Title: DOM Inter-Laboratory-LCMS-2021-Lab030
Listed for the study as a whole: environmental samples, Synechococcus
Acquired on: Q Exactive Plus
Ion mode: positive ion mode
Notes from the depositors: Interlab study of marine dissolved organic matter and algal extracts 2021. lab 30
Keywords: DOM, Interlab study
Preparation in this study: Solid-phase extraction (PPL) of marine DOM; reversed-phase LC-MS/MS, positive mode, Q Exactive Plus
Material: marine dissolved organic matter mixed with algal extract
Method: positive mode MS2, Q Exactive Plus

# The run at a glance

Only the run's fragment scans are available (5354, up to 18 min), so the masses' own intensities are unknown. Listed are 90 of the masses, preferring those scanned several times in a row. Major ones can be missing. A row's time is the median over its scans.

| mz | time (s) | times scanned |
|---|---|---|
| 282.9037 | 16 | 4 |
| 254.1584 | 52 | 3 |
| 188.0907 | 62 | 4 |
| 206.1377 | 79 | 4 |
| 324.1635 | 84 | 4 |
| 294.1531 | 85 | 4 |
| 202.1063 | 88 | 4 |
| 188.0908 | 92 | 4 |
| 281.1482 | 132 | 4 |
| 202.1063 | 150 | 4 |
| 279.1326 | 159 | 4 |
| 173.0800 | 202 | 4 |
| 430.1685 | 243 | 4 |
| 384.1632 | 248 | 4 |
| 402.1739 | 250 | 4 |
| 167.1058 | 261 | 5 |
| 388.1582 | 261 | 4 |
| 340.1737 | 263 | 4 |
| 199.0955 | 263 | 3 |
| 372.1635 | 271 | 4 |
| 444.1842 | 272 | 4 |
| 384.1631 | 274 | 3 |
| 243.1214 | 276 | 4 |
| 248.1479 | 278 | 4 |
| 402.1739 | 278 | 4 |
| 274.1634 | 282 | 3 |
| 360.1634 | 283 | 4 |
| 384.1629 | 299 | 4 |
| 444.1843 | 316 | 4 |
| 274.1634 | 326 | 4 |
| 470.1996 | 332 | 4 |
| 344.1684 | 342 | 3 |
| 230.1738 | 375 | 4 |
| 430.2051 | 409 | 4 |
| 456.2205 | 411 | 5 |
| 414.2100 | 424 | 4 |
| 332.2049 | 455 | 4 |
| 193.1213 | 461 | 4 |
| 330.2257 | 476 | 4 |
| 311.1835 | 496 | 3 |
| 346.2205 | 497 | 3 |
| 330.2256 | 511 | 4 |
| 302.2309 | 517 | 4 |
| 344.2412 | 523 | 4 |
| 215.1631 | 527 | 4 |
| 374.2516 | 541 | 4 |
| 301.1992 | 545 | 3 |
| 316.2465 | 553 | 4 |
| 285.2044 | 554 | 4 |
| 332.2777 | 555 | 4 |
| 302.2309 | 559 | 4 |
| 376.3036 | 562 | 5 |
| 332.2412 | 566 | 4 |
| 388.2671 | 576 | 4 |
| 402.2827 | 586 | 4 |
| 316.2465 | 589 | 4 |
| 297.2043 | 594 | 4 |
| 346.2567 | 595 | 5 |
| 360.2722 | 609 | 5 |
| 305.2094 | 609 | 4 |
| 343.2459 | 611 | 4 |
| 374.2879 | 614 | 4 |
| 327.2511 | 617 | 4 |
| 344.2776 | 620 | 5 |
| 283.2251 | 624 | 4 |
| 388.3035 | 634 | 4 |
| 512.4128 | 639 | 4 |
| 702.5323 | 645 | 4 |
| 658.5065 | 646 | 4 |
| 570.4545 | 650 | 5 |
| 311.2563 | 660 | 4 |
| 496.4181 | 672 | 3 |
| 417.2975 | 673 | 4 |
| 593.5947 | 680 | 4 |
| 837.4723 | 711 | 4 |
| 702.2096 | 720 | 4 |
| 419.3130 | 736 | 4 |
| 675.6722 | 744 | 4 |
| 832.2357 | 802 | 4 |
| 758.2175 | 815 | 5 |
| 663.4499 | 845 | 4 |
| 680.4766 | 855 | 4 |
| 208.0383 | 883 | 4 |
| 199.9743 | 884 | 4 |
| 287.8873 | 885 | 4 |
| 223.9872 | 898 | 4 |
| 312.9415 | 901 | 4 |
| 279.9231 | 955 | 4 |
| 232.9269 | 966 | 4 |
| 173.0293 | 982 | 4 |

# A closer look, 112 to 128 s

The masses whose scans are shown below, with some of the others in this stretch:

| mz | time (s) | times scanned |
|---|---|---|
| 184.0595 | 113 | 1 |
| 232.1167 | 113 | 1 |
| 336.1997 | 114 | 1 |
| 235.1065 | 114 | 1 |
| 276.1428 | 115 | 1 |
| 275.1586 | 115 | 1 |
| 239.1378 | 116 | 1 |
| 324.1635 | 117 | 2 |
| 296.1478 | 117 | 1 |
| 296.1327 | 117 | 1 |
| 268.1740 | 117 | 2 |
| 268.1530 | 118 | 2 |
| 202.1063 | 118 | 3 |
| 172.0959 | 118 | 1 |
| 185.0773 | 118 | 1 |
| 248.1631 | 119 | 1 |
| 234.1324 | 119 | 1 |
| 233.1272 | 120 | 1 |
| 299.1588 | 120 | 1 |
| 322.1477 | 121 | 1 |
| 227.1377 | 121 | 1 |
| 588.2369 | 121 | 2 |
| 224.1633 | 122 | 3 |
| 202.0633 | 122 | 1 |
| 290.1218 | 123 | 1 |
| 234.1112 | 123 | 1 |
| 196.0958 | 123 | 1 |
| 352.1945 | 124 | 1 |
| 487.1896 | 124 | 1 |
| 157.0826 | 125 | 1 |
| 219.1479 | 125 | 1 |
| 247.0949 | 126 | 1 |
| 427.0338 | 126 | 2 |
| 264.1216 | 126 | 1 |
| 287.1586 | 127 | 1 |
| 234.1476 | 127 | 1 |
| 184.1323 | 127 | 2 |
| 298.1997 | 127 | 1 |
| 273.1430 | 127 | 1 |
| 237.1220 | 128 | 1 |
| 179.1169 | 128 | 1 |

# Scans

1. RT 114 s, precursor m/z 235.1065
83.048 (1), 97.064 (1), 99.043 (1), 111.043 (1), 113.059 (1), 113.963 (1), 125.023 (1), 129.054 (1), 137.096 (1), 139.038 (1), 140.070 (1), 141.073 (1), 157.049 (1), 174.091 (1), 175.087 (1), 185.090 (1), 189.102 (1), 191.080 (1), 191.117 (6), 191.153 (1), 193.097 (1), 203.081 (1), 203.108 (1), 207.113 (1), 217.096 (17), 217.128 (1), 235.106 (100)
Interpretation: Ion formula C12H15N2O3+; adduct and structure open. (p = 1.00).
Fragment ions: 235.106: C12H15N2O3+ (precursor) | 217.096: C12H13N2O2+ | 193.097: C10H13N2O2+ | 191.117: C11H15N2O+ | 174.091: C11H12NO+ | 113.059: C6H9O2+ | 99.043: C5H7O2+ | 97.064: C6H9O+

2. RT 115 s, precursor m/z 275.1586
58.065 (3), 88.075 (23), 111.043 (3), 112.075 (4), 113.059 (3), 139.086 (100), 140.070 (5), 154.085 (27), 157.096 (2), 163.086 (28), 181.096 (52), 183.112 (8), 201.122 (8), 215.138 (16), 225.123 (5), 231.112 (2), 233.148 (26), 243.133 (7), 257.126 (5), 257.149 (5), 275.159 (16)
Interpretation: Ion formula C12H23N2O5+; adduct and structure open. (p = 0.95).
Fragment ions: 275.159: C12H23N2O5+ (precursor) | 257.149: C12H21N2O4+ | 243.133: C11H19N2O4+ | 233.148: C10H21N2O4+ | 225.123: C11H17N2O3+ | 215.138: C10H19N2O3+ | 201.122: C9H17N2O3+ | 183.112: C9H15N2O2+ | 181.096: C9H13N2O2+ | 163.086: C9H11N2O+ | 154.085: C8H12NO2+ | 140.070: C7H10NO2+ | 139.086: C7H11N2O+ | 112.075: C6H10NO+ | 88.075: C4H10NO+

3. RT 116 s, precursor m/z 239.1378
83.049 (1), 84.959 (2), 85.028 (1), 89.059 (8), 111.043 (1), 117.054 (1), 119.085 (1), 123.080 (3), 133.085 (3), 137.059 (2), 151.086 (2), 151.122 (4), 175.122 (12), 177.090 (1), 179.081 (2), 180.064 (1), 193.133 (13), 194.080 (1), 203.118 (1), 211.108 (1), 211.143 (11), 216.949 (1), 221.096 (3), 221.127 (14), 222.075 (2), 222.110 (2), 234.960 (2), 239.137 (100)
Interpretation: Ion formula C12H19N2O3+; adduct and structure open. (p = 0.99).
Fragment ions: 239.137: C12H19N2O3+ (precursor) | 221.127: C12H17N2O2+ | 211.143: C11H19N2O2+ | 194.080: C10H12NO3+ | 193.133: C11H17N2O+ | 180.064: C9H10NO3+ | 179.081: C9H11N2O2+ | 177.090: C11H13O2+ | 175.122: C11H15N2+ | 151.122: C9H15N2+ | 151.086: C8H11N2O+ | 137.059: C8H9O2+ | 123.080: C8H11O+ | 119.085: C9H11+ | 117.054: C5H9O3+ | 111.043: C6H7O2+ | 85.028: C4H5O2+ | 83.049: C5H7O+

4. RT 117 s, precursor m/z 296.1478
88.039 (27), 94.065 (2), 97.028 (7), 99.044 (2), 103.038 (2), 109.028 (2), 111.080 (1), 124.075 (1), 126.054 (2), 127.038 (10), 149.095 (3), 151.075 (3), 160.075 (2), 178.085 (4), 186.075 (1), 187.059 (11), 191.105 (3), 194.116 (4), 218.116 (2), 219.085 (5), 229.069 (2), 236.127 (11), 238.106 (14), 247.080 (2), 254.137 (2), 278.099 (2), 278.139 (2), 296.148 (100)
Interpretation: Ion formula C15H22NO5+; adduct and structure open. (p = 0.99).
Fragment ions: 296.148: C15H22NO5+ (precursor) | 254.137: C13H20NO4+ | 238.106: C12H16NO4+ | 236.127: C13H18NO3+ | 218.116: C13H16NO2+ | 194.116: C11H16NO2+ | 191.105: C12H15O2+ | 187.059: C8H11O5+ | 186.075: C8H12NO4+ | 178.085: C10H12NO2+ | 160.075: C10H10NO+ | 151.075: C9H11O2+ | 149.095: C10H13O+ | 127.038: C6H7O3+ | 126.054: C6H8NO2+ | 124.075: C7H10NO+ | 111.080: C7H11O+ | 109.028: C6H5O2+ | 103.038: C4H7O3+ | 99.044: C5H7O2+ | 97.028: C5H5O2+ | 94.065: C6H8N+ | 88.039: C3H6NO2+

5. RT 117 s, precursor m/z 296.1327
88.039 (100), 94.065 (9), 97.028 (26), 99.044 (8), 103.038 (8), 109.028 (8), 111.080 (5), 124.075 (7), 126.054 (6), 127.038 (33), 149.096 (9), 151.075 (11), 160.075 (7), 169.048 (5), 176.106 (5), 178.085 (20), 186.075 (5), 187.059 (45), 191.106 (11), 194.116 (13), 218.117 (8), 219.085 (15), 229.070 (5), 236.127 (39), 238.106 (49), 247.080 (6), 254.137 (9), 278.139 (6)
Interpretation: Ion formula C11H22NO8+; adduct and structure open. (p = 0.99).
Fragment ions: 247.080: C10H15O7+ | 229.070: C10H13O6+ | 219.085: C9H15O6+ | 187.059: C8H11O5+ | 186.075: C8H12NO4+ | 178.085: C10H12NO2+ | 169.048: C8H9O4+ | 160.075: C10H10NO+ | 151.075: C9H11O2+ | 149.096: C10H13O+ | 127.038: C6H7O3+ | 111.080: C7H11O+ | 109.028: C6H5O2+ | 103.038: C4H7O3+ | 99.044: C5H7O2+ | 97.028: C5H5O2+

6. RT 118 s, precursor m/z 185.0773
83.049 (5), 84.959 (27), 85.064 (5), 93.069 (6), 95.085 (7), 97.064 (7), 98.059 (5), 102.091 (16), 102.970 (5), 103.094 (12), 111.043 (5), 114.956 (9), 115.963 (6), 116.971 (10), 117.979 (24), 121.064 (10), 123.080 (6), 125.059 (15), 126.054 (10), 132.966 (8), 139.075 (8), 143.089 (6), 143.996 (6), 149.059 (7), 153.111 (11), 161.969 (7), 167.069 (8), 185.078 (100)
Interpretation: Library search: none. No confident formula. Low-mass fragments fit 126.054 C6H8NO2+, 111.043 C6H7O2+, 85.064 C5H9O+.

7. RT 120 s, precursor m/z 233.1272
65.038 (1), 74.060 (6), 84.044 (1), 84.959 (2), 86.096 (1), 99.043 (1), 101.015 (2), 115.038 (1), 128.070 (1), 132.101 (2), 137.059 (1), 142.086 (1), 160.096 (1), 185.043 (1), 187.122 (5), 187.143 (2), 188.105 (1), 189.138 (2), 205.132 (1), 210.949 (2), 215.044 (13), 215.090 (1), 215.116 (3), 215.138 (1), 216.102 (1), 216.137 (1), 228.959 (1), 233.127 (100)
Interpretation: Best ion formula, uncertain: C13H17N2O2+.

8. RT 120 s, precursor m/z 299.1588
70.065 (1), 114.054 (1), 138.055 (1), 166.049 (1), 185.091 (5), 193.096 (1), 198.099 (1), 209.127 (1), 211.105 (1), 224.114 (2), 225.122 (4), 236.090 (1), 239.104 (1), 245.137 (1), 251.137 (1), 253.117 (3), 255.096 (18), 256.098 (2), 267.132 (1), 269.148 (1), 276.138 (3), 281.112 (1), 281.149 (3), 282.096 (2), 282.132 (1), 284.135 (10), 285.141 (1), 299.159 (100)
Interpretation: C14H23N2O5+; most likely C14H22N2O5 as [M+H]+. No structure assigned. (p = 0.96).
Fragment ions: 299.159: C14H23N2O5+ (precursor) | 284.135: C13H20N2O5+• | 282.132: C14H20NO5+ | 269.148: C13H21N2O4+ | 267.132: C13H19N2O4+ | 255.096: C11H15N2O5+ | 253.117: C12H17N2O4+ | 251.137: C13H19N2O3+ | 245.137: C12H21O5+ | 236.090: C12H14NO4+ | 225.122: C11H17N2O3+ | 224.114: C11H16N2O3+• | 209.127: C11H17N2O2+ | 193.096: C10H13N2O2+ | 185.091: C8H13N2O3+ | 166.049: C8H8NO3+ | 138.055: C7H8NO2+ | 114.054: C5H8NO2+ | 70.065: C4H8N+

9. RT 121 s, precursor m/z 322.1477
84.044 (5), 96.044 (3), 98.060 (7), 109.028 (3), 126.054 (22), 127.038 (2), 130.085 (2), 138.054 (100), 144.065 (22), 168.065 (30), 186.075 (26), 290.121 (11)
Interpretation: C13H24NO8+; most likely C13H23NO8 as [M+H]+. No structure assigned. (p = 0.99). Likely class: Organooxygen compounds.
Fragment ions: 290.121: C12H20NO7+ | 186.075: C8H12NO4+ | 168.065: C8H10NO3+ | 144.065: C6H10NO3+ | 138.054: C7H8NO2+ | 126.054: C6H8NO2+ | 98.060: C5H8NO+ | 84.044: C4H6NO+

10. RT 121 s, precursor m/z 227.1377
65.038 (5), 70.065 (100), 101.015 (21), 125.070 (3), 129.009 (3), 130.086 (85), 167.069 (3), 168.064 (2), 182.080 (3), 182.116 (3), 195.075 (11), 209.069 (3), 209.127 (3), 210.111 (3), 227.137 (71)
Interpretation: C11H19N2O3+; most likely C11H18N2O3 as [M+H]+. No structure assigned. (p = 0.96). Likely class: Carboxylic acids and derivatives.
Fragment ions: 227.137: C11H19N2O3+ (precursor) | 130.086: C6H12NO2+ | 70.065: C4H8N+ | 65.038: C5H5+

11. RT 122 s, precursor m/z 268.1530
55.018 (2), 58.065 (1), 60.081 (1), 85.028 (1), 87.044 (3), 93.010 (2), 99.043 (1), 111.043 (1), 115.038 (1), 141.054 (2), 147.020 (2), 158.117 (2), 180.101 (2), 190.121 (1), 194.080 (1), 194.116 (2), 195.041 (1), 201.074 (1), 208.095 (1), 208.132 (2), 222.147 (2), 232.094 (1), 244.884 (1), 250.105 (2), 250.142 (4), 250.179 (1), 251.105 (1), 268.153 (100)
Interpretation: Best ion formula, uncertain: C14H22NO4+. (p = 0.89).
Fragment ions: 268.153: C14H22NO4+ (precursor) | 250.142: C14H20NO3+ | 222.147: C13H20NO2+ | 208.132: C12H18NO2+ | 208.095: C11H14NO3+ | 194.116: C11H16NO2+ | 194.080: C10H12NO3+ | 190.121: C12H16NO+ | 180.101: C10H14NO2+ | 158.117: C8H16NO2+ | 141.054: C7H9O3+ | 115.038: C5H7O3+ | 111.043: C6H7O2+ | 99.043: C5H7O2+ | 87.044: C4H7O2+ | 85.028: C4H5O2+ | 60.081: C3H10N+ | 58.065: C3H8N+ | 55.018: C3H3O+

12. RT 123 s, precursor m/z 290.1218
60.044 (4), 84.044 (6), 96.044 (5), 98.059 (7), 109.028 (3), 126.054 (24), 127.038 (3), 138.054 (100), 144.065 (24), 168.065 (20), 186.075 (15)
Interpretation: Ion formula C12H20NO7+; adduct and structure open. (p = 1.00). Likely class: Organooxygen compounds.
Fragment ions: 186.075: C8H12NO4+ | 168.065: C8H10NO3+ | 144.065: C6H10NO3+ | 138.054: C7H8NO2+ | 126.054: C6H8NO2+ | 98.059: C5H8NO+ | 96.044: C5H6NO+ | 84.044: C4H6NO+ | 60.044: C2H6NO+

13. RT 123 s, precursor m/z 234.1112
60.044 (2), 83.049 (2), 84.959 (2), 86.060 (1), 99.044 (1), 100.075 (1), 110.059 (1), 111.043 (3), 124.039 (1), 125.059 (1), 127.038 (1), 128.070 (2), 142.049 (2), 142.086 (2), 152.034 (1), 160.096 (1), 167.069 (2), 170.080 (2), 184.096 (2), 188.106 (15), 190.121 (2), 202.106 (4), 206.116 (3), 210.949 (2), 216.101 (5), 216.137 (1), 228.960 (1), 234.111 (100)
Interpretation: Ion formula C13H16NO3+; adduct and structure open. (p = 0.99).
Fragment ions: 234.111: C13H16NO3+ (precursor) | 216.101: C13H14NO2+ | 206.116: C12H16NO2+ | 190.121: C12H16NO+ | 188.106: C12H14NO+ | 184.096: C9H14NO3+ | 170.080: C8H12NO3+ | 167.069: C9H11O3+ | 152.034: C7H6NO3+ | 142.086: C7H12NO2+ | 142.049: C6H8NO3+ | 128.070: C6H10NO2+ | 127.038: C6H7O3+ | 125.059: C7H9O2+ | 124.039: C6H6NO2+ | 111.043: C6H7O2+ | 110.059: C6H8NO+ | 100.075: C5H10NO+ | 99.044: C5H7O2+ | 86.060: C4H8NO+ | 83.049: C5H7O+ | 60.044: C2H6NO+

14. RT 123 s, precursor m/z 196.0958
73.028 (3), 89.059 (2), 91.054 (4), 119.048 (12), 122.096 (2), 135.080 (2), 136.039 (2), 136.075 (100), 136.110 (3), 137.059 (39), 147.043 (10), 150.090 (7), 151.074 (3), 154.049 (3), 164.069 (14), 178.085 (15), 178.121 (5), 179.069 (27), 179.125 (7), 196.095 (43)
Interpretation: Level 3: C10H13NO3 | [M+H]+ | Tyrosine methyl ester or isomer | COC(=O)C(N)Cc1ccc(O)cc1. Class: Carboxylic acids and derivatives.
Fragment ions: 196.095: C10H14NO3+ (precursor) | 179.069: C10H11O3+ | 151.074: C9H11O2+ | 147.043: C9H7O2+ | 137.059: C8H9O2+ | 136.075: C8H10NO+ | 119.048: C8H7O+ | 91.054: C7H7+

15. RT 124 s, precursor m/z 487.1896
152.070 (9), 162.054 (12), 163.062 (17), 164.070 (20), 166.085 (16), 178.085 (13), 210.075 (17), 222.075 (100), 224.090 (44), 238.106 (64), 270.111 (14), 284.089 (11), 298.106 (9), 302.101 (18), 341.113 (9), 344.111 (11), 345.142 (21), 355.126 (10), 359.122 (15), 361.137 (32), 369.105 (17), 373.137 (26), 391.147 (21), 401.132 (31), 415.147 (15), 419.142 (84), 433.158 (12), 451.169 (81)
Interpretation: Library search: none. Tentative formulas, best first: C21H31N2O11+, score 0.68. Under C21H31N2O11+: assigned ions: 451.169 C21H27N2O9+, 433.158 C21H25N2O8+, 419.142 C20H23N2O8+, 415.147 C21H23N2O7+, 401.132 C20H21N2O7+, 391.147 C19H23N2O7+, 373.137 C19H21N2O6+, 369.105 C19H17N2O6+, 361.137 C18H21N2O6+, 359.122 C18H19N2O6+, 355.126 C19H19N2O5+, 345.142 C18H21N2O5+, 344.111 C18H18NO6+, 238.106 C12H16NO4+, 224.090 C11H14NO4+, 222.075 C11H12NO4+, 210.075 C10H12NO4+, 178.085 C10H12NO2+, 166.085 C9H12NO2+, 164.070 C9H10NO2+, 162.054 C9H8NO2+, 152.070 C8H10NO2+. Losses from the precursor: 2 H2O to 451.169, 3 H2O to 433.158.

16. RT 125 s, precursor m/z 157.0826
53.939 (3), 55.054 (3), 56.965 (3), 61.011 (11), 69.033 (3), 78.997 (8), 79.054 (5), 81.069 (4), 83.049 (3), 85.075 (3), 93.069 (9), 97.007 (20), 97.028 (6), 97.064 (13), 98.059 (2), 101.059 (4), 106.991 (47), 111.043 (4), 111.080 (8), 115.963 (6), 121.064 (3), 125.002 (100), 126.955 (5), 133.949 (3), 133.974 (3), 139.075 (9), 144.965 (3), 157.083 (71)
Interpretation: Best ion formula, uncertain: C6H14NaO3+. Some main peaks are unassigned, so the spectrum may be mixed.

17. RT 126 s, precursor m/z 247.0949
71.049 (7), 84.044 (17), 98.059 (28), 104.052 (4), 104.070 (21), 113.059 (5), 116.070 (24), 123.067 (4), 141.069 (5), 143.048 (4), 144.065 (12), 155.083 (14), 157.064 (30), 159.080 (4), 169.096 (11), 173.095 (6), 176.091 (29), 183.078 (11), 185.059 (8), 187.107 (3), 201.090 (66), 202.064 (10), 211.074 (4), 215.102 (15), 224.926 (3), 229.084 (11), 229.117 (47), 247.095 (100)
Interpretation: Best ion formula, uncertain: C14H15O4+.

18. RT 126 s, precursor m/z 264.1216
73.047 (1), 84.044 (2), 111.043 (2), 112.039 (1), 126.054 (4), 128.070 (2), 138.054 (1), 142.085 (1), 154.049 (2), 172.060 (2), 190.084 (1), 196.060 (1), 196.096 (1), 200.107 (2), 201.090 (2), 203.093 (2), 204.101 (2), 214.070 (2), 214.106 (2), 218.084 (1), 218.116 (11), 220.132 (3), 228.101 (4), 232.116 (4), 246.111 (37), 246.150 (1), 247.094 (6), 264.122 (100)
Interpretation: Ion formula C14H18NO4+; adduct and structure open. (p = 1.00).
Fragment ions: 264.122: C14H18NO4+ (precursor) | 247.094: C14H15O4+ | 246.111: C14H16NO3+ | 228.101: C14H14NO2+ | 220.132: C13H18NO2+ | 218.116: C13H16NO2+ | 214.106: C10H16NO4+ | 204.101: C12H14NO2+ | 201.090: C13H13O2+ | 200.107: C13H14NO+ | 172.060: C7H10NO4+ | 154.049: C7H8NO3+ | 128.070: C6H10NO2+ | 126.054: C6H8NO2+ | 111.043: C6H7O2+ | 84.044: C4H6NO+

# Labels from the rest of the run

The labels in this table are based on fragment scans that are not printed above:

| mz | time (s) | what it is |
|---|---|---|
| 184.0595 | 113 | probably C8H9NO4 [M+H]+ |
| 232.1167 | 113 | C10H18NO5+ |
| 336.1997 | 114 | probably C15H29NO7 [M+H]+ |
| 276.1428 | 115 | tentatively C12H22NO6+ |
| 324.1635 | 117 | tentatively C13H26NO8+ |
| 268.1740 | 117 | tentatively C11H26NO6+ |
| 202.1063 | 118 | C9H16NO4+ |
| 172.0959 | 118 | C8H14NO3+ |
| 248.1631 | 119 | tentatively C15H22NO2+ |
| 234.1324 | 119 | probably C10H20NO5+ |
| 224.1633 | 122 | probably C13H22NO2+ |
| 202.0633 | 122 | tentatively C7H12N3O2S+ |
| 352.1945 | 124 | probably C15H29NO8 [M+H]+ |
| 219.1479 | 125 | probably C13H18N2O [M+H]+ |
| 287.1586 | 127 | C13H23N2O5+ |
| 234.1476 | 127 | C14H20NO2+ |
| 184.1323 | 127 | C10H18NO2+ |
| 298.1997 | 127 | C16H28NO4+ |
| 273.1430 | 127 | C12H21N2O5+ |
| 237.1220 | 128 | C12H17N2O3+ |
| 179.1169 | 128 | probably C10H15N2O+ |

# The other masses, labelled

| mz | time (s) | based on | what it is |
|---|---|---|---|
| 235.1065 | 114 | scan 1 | C12H15N2O3+ |
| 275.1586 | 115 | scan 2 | C12H23N2O5+ |
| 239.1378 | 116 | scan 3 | C12H19N2O3+ |
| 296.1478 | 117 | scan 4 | C15H22NO5+ |
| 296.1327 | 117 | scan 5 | C11H22NO8+ |
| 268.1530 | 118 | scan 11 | tentatively C14H22NO4+ |
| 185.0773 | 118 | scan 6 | not assigned |
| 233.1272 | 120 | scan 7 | tentatively C13H17N2O2+ |
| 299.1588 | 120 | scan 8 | probably C14H22N2O5 [M+H]+ |
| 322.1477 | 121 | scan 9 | probably C13H23NO8 [M+H]+ |
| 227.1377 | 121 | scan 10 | probably C11H18N2O3 [M+H]+ |
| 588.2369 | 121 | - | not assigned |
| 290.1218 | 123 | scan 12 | C12H20NO7+ |
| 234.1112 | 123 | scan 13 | C13H16NO3+ |
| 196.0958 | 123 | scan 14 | tentatively Tyrosine methyl ester or an isomer, C10H13NO3 [M+H]+ |
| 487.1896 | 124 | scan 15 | not assigned |
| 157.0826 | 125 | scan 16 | tentatively C6H14NaO3+ (the spectrum may be mixed) |
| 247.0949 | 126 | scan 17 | tentatively C14H15O4+ |
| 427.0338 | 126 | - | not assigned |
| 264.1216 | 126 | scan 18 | C14H18NO4+ |